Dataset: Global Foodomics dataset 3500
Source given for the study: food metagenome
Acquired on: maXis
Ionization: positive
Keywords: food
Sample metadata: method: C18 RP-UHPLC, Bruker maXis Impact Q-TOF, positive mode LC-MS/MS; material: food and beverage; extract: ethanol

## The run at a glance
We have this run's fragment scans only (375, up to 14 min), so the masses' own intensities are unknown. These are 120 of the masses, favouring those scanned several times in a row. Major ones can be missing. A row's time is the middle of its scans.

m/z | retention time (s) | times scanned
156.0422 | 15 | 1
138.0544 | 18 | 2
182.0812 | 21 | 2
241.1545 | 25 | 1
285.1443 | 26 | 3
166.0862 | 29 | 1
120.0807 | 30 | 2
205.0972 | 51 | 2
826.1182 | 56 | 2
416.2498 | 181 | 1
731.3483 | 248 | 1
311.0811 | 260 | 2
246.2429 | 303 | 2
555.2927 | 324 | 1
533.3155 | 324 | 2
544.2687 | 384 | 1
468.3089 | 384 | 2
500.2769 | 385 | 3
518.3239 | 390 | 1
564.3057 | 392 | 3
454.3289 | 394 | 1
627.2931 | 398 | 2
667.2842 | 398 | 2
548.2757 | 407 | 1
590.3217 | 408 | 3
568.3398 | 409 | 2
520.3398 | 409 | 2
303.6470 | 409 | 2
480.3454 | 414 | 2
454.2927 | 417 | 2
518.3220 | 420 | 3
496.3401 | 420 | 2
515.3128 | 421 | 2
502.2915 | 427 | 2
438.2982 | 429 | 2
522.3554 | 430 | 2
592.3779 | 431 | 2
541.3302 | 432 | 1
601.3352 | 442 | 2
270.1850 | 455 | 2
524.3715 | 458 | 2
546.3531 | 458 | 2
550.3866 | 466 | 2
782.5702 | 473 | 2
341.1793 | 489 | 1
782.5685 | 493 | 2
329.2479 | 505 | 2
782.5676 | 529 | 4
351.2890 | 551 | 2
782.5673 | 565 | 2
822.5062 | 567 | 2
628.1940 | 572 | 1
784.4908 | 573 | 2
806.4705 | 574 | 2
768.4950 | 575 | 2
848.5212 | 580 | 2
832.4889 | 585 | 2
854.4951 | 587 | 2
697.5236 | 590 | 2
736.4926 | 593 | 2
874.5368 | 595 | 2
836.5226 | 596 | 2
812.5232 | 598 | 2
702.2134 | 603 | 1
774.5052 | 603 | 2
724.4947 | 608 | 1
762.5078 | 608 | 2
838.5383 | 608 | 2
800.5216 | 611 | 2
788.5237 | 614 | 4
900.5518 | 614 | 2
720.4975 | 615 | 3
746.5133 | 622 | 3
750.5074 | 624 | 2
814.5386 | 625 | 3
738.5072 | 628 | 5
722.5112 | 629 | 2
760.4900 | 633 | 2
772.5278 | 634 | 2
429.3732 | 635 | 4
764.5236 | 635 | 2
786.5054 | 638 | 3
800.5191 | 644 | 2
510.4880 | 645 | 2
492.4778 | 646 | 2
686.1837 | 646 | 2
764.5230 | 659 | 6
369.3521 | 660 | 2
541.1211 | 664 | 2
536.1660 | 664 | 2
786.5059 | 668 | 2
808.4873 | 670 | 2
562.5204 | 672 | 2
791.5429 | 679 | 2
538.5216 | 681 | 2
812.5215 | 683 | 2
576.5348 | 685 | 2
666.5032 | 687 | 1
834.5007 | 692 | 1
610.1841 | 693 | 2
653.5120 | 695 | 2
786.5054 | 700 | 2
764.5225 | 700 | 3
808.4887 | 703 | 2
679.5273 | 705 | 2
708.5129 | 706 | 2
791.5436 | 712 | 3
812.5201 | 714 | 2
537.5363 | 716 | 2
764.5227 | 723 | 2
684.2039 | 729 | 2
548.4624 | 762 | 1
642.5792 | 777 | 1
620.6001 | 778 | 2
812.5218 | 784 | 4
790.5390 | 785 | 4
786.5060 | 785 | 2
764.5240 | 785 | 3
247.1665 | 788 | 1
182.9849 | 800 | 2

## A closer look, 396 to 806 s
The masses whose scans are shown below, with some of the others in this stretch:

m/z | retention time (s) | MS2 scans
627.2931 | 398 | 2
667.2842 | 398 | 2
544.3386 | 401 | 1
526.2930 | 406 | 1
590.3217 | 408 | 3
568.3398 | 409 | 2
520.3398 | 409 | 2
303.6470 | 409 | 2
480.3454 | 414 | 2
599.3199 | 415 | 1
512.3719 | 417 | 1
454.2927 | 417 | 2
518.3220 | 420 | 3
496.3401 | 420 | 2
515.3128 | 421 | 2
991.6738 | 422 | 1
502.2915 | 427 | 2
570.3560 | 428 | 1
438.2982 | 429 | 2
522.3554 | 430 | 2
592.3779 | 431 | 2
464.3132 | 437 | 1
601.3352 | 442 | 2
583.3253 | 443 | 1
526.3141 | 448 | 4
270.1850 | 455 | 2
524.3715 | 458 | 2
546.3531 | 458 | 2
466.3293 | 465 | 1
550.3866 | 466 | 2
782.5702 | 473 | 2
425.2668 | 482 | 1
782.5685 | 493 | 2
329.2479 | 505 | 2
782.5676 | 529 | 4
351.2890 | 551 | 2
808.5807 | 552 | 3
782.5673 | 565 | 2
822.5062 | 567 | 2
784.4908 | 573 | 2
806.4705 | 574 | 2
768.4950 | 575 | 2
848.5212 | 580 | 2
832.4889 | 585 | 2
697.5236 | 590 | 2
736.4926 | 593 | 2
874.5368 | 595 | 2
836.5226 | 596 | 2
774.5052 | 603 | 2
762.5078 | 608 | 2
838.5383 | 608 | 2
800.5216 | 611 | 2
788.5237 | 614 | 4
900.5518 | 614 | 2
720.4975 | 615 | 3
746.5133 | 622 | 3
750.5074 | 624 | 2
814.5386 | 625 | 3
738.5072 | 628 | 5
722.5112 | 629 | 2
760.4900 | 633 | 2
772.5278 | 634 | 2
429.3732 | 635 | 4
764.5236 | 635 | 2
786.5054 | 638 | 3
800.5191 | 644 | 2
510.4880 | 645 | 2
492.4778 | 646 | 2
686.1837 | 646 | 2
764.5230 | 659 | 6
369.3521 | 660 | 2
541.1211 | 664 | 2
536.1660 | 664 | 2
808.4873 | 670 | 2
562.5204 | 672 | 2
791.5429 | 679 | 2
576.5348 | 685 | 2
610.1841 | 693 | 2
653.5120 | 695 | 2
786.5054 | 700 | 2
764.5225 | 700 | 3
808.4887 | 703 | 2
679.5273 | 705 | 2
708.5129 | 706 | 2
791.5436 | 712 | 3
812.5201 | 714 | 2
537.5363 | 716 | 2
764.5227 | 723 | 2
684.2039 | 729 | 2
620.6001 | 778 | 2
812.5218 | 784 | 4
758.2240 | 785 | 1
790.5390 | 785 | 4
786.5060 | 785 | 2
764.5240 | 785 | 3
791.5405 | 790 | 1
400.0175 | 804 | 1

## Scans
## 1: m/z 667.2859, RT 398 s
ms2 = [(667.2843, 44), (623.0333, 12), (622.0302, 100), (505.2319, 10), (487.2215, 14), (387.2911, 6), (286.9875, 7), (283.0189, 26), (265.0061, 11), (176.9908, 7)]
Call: Neutral losses: C6H12O6 to 487.2215. Ion formula C31H49NaO12P+; adduct and structure open. Some main peaks are unassigned, so the spectrum may be mixed.

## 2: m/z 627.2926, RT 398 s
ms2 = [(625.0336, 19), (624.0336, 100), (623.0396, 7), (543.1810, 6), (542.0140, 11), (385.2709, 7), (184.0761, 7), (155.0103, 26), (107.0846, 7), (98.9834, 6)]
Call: Best ion formula, uncertain: C36H44NaO8+. This ion alone may not settle the call. Some main peaks are unassigned, so the spectrum may be mixed.

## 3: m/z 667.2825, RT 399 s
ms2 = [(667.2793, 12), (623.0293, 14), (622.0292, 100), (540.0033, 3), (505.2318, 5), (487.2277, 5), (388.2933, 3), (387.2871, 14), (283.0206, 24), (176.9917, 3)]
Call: Ion formula C31H49NaO12P+; adduct and structure open. Some main peaks are unassigned, so the spectrum may be mixed.

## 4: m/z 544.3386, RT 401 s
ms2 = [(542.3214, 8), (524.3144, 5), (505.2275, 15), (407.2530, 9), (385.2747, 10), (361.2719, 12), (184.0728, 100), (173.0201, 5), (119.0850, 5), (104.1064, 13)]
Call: Lipid: LPC 20:4 (C28H50NO7P, [M+H]+).

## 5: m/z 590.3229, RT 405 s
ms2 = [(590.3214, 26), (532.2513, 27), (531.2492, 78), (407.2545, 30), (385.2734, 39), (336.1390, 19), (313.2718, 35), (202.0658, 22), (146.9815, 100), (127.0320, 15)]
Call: Neutral losses: C3H9N to 531.2492. A weak lead: LPC 22:6, C30H50NO7P, [M+Na]+.

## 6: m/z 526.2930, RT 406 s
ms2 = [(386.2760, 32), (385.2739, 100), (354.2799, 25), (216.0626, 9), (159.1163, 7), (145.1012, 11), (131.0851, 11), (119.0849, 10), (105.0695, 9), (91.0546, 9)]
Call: Fragments are those of a lysophosphatidylethanolamine. Mass fits LPE 22:6, C27H44NO7P, as [M+H]+.

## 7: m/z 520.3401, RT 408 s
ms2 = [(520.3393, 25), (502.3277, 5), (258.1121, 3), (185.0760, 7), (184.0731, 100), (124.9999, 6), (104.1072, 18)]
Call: [M+H]+ of LPC 18:2, C26H50NO7P (rule-based lipid annotation).

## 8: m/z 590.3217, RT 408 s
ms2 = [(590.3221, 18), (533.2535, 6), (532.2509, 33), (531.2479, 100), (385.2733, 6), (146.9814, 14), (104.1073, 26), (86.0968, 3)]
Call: Neutral losses: C3H9N to 531.2479. A weak lead: LPC 22:6, C30H50NO7P, [M+Na]+.

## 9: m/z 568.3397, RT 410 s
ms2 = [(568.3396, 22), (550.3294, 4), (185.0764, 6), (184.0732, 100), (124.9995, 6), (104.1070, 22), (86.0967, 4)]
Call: Elutes with scan 5, and together they fit one molecule, C30H50NO7P, as [M+Na]+ there and [M+H]+ here. lysophosphatidylcholine; LPC 22:6; C30H50NO7P; [M+H]+.

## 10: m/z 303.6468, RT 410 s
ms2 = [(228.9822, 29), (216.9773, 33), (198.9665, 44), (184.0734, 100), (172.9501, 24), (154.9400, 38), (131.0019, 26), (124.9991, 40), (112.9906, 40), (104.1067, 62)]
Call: No confident match or formula.

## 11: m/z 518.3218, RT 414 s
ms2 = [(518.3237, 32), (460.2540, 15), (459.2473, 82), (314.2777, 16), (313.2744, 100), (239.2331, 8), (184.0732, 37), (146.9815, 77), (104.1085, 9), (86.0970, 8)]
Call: Neutral losses: C3H9N to 459.2473. Likely the lipid LPC 16:0 (C24H50NO7P, [M+Na]+).

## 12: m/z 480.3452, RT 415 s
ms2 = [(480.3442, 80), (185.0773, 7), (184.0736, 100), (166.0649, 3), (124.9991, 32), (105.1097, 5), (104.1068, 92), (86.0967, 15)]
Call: Ion formula C24H51NO6P+; adduct and structure open. Likely class: Glycerophospholipids.

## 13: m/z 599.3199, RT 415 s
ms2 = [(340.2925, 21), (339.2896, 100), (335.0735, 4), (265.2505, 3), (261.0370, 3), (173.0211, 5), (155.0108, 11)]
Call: Ion C27H52O12P+, likely [M+H]+ of C27H51O12P; structure open.

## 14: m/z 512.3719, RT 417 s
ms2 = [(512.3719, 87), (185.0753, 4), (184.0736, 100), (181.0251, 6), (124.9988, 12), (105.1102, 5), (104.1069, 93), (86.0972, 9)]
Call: Ion formula C25H55NO7P+; adduct and structure open. Likely class: Glycerophospholipids.

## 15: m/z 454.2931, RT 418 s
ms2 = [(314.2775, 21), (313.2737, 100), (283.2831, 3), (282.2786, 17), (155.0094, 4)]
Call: Lipid: LPE 16:0 (C21H44NO7P, [M+H]+). The spectrum gives chain length, not branching or attachment site.

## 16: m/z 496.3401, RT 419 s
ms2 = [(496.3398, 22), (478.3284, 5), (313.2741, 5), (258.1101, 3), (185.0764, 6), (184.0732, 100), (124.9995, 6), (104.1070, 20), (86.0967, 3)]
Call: Comes out with scan 11, and together they fit one molecule, C24H50NO7P, as [M+Na]+ there and [M+H]+ here. [M+H]+ of LPC 16:0, C24H50NO7P (rule-based lipid annotation).

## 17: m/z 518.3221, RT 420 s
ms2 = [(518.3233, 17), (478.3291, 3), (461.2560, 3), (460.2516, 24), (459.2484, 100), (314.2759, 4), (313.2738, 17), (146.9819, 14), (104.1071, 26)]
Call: Level 3: C24H50NO7P | [M+Na]+ | LPC 16:0 or isomer.

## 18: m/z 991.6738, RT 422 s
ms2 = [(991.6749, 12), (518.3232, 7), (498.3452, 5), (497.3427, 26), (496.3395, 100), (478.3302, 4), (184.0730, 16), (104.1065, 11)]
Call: Comes out with scan 11, and together they fit one molecule, C24H50NO7P, as [M+Na]+ there and [2M+H]+ here. So this ion is probably C48H101N2O14P2+.

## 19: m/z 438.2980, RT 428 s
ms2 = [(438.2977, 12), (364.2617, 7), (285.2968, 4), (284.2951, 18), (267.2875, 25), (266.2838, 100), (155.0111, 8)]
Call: Tentative: LPE O-16:1 (C21H44NO6P, [M+H]+).

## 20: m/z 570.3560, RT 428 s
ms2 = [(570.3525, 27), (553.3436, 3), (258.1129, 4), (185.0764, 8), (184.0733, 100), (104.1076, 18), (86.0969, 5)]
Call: Lipid: LPC 22:5 (C30H52NO7P, [M+H]+).

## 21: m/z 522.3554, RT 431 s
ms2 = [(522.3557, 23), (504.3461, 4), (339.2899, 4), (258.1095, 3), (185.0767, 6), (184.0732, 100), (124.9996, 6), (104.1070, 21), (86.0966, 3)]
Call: Fragments are those of a lysophosphatidylcholine. Mass fits LPC 18:1, C26H52NO7P, as [M+H]+.

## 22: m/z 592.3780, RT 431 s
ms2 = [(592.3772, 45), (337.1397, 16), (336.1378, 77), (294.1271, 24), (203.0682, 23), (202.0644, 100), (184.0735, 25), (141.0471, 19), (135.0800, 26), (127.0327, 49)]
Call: Low-mass fragments fit 135.0800 C9H11O+. Tentative formulas, best first: C32H54N3O5S+, score 0.14.

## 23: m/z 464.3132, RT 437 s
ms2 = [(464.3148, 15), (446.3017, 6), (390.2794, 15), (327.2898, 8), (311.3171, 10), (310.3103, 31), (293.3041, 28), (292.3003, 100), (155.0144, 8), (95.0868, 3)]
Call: Ion C23H47NO6P+, likely [M+H]+ of C23H46NO6P; structure open. Likely class: Glycerophospholipids.
Chance of each structure for C23H46NO6P [M+H]+:
  CCCCCC=CCC=CCCCCCCCCNCCOP(=O)(O)OCC(O)CO (in silico) 0.14
  not listed 0.86

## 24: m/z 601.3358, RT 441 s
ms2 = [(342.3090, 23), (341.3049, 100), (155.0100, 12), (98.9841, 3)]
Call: Likely the lipid LPI 18:0 (C27H53O12P, [M+H]+).

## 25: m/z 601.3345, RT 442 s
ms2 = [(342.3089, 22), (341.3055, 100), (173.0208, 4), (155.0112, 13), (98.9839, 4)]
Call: Likely the lipid LPI 18:0 (C27H53O12P, [M+H]+).

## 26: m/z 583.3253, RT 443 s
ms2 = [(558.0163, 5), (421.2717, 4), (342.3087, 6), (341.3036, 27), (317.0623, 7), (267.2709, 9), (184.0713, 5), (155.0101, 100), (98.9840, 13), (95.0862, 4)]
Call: Likely the lipid LPI 18:0 (C27H53O12P, [M+H-H2O]+).

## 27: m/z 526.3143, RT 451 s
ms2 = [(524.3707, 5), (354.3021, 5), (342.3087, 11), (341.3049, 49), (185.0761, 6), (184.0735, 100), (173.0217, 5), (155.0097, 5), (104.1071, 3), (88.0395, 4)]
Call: A weak lead: LPS 18:0, C24H48NO9P, [M+H]+.

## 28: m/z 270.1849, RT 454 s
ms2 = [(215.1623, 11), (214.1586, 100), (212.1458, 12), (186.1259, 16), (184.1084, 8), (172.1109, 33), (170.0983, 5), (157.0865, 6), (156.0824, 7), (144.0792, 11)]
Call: Best ion formula, uncertain: C18H24NO+. This scan alone may not settle the call.

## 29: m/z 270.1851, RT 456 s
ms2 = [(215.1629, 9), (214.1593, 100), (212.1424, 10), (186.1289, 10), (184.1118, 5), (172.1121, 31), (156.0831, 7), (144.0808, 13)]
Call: Ion C18H24NO+, likely [M+H]+ of C18H23NO; structure open.

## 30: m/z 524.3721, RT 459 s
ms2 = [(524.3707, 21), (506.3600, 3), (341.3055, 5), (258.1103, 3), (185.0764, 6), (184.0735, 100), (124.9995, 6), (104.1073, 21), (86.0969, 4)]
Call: lysophosphatidylcholine; LPC 18:0; C26H54NO7P; [M+H]+.

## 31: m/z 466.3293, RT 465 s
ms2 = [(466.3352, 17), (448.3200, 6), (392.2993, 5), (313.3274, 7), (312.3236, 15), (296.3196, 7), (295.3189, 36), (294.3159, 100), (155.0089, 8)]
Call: A weak lead: LPE O-18:1, C23H48NO6P, [M+H]+. This ion alone may not settle the call.

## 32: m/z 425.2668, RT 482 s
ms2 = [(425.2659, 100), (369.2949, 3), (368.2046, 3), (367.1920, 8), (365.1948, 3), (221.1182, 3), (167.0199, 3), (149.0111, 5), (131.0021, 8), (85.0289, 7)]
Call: Best ion formula, uncertain: C20H42O7P+. This scan alone may not settle the call.

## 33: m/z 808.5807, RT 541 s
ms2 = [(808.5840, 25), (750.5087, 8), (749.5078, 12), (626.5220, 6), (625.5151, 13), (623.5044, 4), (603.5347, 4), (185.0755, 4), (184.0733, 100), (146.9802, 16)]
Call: Neutral losses: C3H9N to 749.5078. Best ion formula, uncertain: C44H84NNaO8P+. This ion alone may not settle the call.

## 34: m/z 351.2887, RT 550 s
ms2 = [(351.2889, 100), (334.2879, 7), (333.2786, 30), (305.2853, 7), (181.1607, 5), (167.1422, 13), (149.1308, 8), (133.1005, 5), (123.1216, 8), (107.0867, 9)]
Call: Neutral losses: H2O to 333.2786. Best ion formula, uncertain: C22H39O3+.

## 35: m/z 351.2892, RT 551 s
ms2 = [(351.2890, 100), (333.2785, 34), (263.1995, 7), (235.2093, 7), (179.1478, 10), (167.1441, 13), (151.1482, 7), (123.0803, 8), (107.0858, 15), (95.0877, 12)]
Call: Neutral losses: H2O to 333.2785. [M+H]+ of C22H38O3; a weak lead is 3,4-Dimethyl-5-pentyl-2-furanundecanoic acid, CCCCCc1oc(CCCCCCCCCCC(=O)O)c(C)c1C or something close to it.
Chance of each structure for C22H38O3 [M+H]+:
  3,4-Dimethyl-5-pentyl-2-furanundecanoic acid, CCCCCc1oc(CCCCCCCCCCC(=O)O)c(C)c1C 0.41
  11-(5-hexyl-4-methylfuran-2-yl)undecanoic acid, CCCCCCc1oc(CCCCCCCCCCC(=O)O)cc1C 0.04
  not listed 0.55

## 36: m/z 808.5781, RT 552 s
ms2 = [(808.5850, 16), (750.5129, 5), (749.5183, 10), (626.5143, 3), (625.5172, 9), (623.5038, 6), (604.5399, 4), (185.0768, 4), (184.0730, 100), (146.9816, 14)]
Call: A weak lead: PC 38:6, C46H80NO8P, [M+H]+. The selected precursor is its M+2 isotope peak.

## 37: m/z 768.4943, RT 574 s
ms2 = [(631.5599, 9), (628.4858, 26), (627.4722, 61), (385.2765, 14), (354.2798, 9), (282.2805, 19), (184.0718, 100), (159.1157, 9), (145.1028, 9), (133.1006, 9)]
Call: Best ion formula, uncertain: C45H71NO7P+.

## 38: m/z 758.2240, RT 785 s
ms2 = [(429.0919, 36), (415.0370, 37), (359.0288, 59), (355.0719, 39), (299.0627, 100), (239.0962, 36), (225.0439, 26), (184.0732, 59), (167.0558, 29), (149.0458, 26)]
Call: Low-mass fragments fit 167.0558 C6H7N4O2+, 149.0458 C6H5N4O+.

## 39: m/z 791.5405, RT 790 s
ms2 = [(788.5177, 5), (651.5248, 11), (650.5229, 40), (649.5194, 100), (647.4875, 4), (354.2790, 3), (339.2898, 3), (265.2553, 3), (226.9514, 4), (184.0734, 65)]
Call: Ion formula C45H77NO8P+; adduct and structure open. The selected precursor is its M+1 isotope peak.

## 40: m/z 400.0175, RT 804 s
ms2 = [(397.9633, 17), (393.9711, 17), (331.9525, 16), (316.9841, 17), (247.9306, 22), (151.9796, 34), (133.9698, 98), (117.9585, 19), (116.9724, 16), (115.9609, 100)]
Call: Reads as inorganic or metal-containing ion.

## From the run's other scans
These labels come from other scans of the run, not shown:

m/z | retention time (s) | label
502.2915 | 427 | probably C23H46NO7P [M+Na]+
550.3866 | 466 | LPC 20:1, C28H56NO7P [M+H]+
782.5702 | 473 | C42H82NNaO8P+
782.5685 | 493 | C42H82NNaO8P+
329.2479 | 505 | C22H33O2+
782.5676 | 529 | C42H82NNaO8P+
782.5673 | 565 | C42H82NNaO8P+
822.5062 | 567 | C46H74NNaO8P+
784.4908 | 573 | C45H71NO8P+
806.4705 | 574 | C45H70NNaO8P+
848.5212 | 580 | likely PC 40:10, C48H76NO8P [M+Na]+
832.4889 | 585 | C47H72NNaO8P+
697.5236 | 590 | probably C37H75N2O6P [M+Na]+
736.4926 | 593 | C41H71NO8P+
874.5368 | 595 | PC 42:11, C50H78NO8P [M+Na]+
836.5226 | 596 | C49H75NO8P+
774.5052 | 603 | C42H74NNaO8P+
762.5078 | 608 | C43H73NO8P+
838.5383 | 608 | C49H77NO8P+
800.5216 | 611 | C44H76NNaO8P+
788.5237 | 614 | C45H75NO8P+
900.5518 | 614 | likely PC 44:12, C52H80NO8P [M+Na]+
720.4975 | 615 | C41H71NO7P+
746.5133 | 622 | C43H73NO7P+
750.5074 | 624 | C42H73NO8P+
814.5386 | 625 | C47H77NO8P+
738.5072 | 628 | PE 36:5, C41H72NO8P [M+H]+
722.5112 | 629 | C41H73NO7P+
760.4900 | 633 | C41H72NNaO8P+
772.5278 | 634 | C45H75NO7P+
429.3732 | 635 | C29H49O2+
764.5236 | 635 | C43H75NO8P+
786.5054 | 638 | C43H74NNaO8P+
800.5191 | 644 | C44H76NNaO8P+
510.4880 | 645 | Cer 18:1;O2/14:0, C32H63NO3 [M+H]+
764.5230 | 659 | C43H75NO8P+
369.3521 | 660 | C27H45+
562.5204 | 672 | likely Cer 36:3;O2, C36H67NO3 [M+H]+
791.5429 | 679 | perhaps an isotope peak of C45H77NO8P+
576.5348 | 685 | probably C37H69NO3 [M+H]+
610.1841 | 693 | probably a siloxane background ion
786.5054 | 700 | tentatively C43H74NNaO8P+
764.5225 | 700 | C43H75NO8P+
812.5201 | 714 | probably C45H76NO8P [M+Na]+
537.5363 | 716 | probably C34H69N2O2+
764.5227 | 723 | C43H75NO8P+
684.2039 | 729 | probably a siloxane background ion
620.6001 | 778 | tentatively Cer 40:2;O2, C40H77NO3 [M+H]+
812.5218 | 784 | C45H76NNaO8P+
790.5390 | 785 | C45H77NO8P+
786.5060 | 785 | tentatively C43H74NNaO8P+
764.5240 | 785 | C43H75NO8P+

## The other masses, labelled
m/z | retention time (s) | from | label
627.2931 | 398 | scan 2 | tentatively C36H44NaO8+ (the spectrum may be mixed)
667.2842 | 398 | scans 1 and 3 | probably C31H49NaO12P+ (the spectrum may be mixed)
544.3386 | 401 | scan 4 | LPC 20:4, C28H50NO7P [M+H]+
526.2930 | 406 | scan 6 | LPE 22:6, C27H44NO7P [M+H]+
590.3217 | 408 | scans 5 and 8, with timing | probably [M+Na]+ of the molecule that gives 568.3398 (LPC 22:6)
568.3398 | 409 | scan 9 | LPC 22:6, C30H50NO7P [M+H]+
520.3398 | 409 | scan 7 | LPC 18:2, C26H50NO7P [M+H]+
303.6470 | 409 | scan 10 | unassigned
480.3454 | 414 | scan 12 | C24H51NO6P+
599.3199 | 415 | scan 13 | probably C27H51O12P [M+H]+
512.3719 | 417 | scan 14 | C25H55NO7P+
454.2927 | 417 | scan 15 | LPE 16:0, C21H44NO7P [M+H]+
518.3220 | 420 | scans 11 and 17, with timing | probably [M+Na]+ of the molecule that gives 496.3401 (LPC 16:0)
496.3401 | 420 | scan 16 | LPC 16:0, C24H50NO7P [M+H]+
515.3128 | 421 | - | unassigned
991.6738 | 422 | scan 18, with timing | probably [2M+H]+ of the molecule that gives 496.3401 (LPC 16:0)
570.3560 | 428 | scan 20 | LPC 22:5, C30H52NO7P [M+H]+
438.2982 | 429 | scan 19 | tentatively LPE O-16:1 or an isomer, C21H44NO6P [M+H]+
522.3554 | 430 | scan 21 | LPC 18:1, C26H52NO7P [M+H]+
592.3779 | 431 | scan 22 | unassigned
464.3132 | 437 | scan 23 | probably C23H46NO6P [M+H]+
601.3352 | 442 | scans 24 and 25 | likely LPI 18:0, C27H53O12P [M+H]+
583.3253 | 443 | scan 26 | likely LPI 18:0, C27H53O12P [M+H-H2O]+
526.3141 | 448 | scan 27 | tentatively LPS 18:0, C24H48NO9P [M+H]+
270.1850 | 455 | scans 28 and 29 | probably C18H23NO [M+H]+
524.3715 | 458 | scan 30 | LPC 18:0, C26H54NO7P [M+H]+
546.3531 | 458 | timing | probably [M+Na]+ of the molecule that gives 524.3715 (LPC 18:0)
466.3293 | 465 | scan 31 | tentatively LPE O-18:1, C23H48NO6P [M+H]+
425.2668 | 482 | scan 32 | tentatively C20H42O7P+
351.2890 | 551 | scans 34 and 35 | tentatively 3,4-Dimethyl-5-pentyl-2-furanundecanoic acid or an isomer, C22H38O3 [M+H]+
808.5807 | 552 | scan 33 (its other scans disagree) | tentatively C44H84NNaO8P+
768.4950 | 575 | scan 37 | tentatively C45H71NO7P+
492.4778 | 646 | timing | probably [M+H-H2O]+ of the molecule that gives 510.4880 (Cer 18:1;O2/14:0)
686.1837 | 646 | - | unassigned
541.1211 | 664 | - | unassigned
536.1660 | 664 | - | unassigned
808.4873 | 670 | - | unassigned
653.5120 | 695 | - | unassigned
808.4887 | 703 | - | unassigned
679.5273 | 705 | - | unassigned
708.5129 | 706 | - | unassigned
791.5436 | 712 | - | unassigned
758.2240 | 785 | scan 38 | unassigned
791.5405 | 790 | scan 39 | perhaps an isotope peak of C45H77NO8P+
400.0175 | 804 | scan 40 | probably an inorganic or metal-containing ion

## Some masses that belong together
- At 409 s, 2 masses probably come from one molecule, LPC 22:6 (C30H50NO7P): 568.3398 [M+H]+ and 590.3217 [M+Na]+.
- At 420 s, 3 masses probably come from one molecule, LPC 16:0 (C24H50NO7P): 496.3401 [M+H]+, 518.3220 [M+Na]+ and 991.6738 [2M+H]+.
- At 458 s, 2 masses probably come from one molecule, LPC 18:0 (C26H54NO7P): 524.3715 [M+H]+ and 546.3531 [M+Na]+.
- At 645 s, 2 masses probably come from one molecule, Cer 18:1;O2/14:0 (C32H63NO3): 510.4880 [M+H]+ and 492.4778 [M+H-H2O]+.